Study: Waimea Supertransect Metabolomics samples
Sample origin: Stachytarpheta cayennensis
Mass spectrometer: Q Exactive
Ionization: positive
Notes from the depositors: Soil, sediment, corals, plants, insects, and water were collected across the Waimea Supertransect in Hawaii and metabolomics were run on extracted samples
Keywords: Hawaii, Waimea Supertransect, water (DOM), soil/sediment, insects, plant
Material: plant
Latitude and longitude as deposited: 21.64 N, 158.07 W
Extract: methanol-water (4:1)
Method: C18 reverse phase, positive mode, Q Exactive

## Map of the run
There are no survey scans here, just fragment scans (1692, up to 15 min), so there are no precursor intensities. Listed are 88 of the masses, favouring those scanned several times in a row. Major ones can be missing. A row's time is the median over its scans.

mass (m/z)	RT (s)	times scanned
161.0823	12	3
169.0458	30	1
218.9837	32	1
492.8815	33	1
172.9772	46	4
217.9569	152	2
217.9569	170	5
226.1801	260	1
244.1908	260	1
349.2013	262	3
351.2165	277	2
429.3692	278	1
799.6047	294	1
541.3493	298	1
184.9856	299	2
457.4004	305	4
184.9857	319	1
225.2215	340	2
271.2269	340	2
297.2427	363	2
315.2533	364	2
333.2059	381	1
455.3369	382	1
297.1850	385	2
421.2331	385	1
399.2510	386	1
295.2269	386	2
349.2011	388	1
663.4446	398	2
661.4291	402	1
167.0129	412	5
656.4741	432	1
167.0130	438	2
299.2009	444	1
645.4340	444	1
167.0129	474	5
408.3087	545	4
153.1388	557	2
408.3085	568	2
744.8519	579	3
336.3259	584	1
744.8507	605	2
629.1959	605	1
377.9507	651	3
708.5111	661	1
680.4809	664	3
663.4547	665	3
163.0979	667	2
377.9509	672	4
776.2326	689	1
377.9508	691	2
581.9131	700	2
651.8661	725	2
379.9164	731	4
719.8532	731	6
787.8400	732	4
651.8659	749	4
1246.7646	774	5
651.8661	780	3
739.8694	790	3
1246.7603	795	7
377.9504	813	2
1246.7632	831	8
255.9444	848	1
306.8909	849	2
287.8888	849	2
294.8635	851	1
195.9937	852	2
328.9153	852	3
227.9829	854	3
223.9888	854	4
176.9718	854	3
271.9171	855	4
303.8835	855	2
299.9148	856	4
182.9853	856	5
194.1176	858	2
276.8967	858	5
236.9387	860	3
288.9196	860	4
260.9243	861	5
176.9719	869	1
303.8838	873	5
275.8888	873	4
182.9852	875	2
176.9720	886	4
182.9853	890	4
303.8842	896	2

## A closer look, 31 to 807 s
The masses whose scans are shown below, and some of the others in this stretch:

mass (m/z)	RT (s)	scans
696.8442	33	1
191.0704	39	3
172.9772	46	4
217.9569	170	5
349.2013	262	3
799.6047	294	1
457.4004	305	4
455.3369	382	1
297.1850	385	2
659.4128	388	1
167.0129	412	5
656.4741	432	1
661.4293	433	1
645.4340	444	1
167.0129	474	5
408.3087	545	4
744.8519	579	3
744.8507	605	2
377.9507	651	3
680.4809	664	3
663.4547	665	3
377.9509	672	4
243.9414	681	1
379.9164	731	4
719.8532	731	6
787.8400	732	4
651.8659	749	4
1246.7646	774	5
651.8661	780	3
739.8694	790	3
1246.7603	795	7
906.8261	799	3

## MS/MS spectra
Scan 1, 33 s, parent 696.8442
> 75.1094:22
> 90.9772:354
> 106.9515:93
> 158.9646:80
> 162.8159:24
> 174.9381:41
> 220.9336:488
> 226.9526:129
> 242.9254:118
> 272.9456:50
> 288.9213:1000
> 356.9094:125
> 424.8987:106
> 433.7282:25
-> Likely inorganic or metal-containing ion. (p = 0.80)

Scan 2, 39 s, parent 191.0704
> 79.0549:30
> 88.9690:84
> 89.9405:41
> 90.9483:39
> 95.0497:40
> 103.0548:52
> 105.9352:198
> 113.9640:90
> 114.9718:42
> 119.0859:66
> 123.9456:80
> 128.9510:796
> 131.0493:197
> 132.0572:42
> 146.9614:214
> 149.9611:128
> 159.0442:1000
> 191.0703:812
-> Neutral losses: CH4O to 159.0442, C2H4O2 to 131.0493. The ion is C11H11O3+.

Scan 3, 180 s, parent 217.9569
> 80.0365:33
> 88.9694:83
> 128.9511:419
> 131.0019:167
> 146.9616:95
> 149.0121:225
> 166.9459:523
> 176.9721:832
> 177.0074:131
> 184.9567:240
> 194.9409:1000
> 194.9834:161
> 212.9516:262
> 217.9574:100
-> Likely inorganic or metal-containing ion. (p = 0.80)

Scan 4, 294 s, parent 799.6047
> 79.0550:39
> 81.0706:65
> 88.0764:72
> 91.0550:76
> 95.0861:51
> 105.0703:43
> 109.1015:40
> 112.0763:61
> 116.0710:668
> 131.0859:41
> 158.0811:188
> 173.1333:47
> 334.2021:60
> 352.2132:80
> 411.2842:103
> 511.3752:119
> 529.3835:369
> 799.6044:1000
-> No confident match or formula.

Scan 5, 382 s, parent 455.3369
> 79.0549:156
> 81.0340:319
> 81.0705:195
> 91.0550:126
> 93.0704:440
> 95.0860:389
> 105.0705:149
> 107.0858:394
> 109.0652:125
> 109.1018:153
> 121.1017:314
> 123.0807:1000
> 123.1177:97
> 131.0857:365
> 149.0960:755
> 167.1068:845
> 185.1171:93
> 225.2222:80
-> Ion formula probably C26H47O6+. (p = 0.53)

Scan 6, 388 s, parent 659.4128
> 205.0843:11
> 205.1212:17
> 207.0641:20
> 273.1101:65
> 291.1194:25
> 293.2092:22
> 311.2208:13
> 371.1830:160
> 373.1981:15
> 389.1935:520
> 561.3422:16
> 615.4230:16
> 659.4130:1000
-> C36H60NaO9+; most likely C36H60O9 as [M+Na]+. No structure assigned. (p = 0.82)

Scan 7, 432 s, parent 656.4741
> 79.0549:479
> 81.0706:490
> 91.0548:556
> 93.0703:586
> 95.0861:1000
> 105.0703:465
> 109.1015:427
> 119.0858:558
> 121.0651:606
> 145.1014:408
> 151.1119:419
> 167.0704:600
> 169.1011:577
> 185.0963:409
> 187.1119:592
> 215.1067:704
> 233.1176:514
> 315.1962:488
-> Ion formula probably C36H66NO9+. (p = 0.66)

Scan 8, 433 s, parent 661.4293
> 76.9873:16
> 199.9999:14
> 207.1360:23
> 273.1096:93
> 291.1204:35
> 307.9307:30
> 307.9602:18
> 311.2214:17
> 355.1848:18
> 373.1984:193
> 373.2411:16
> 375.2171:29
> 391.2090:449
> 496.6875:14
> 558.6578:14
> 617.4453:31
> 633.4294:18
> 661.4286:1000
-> Ion formula probably C36H62NaO9+. (p = 0.70)

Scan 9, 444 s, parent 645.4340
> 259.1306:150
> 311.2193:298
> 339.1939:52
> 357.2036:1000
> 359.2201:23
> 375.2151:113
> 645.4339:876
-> [M+Na]+ of C36H62O8; a weak lead is CCCCCCCCCCCCC(=O)OC(CO)COC(=O)CCCC=CCC1C(=O)CC(O)C1C=CC(O)CCCCC or something close to it. (p = 0.51)

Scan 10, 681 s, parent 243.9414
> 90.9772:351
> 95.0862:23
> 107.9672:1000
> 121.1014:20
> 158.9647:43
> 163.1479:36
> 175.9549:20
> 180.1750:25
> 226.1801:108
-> Likely inorganic or metal-containing ion. (p = 0.80)

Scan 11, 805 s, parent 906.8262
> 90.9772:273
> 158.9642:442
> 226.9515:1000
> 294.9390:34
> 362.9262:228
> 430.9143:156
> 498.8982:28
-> Likely salt cluster ion. This scan alone may not settle the call. (p = 0.88)

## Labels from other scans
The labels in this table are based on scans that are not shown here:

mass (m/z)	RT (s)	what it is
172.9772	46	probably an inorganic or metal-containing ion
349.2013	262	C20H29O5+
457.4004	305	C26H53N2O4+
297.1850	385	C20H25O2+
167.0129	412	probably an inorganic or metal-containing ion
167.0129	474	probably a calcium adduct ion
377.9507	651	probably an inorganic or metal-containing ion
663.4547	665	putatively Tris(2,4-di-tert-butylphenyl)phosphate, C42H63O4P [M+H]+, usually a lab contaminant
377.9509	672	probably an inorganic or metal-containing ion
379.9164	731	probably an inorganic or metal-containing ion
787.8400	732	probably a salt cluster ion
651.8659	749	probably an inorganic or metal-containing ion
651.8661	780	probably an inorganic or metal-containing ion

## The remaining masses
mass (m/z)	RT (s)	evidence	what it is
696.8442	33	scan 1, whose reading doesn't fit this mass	unassigned
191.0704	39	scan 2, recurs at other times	probably C11H11O3+ (perhaps background, or a peak's tail)
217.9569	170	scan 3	probably an inorganic or metal-containing ion
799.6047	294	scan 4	unassigned
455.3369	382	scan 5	tentatively C26H47O6+
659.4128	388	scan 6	probably C36H60O9 [M+Na]+
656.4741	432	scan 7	tentatively C36H66NO9+
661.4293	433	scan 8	tentatively C36H62NaO9+
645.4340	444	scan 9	tentatively CCCCCCCCCCCCC(=O)OC(CO)COC(=O)CCCC=CCC1C(=O)CC(O)C1C=CC(O)CCCCC or an isomer, C36H62O8 [M+Na]+
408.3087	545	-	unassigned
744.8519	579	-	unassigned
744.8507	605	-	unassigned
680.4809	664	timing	probably [M+NH4]+ of the molecule that gives 663.4547 (putatively Tris(2,4-di-tert-butylphenyl)phosphate), usually a lab contaminant
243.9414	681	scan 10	probably an inorganic or metal-containing ion
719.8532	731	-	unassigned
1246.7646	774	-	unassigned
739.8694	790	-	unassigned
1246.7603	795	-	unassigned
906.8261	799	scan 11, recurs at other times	probably a salt cluster ion (perhaps background, or a peak's tail)

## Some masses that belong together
- At 665 s, 2 masses probably come from one molecule, putatively Tris(2,4-di-tert-butylphenyl)phosphate (C42H63O4P), usually a lab contaminant: 663.4547 [M+H]+ and 680.4809 [M+NH4]+.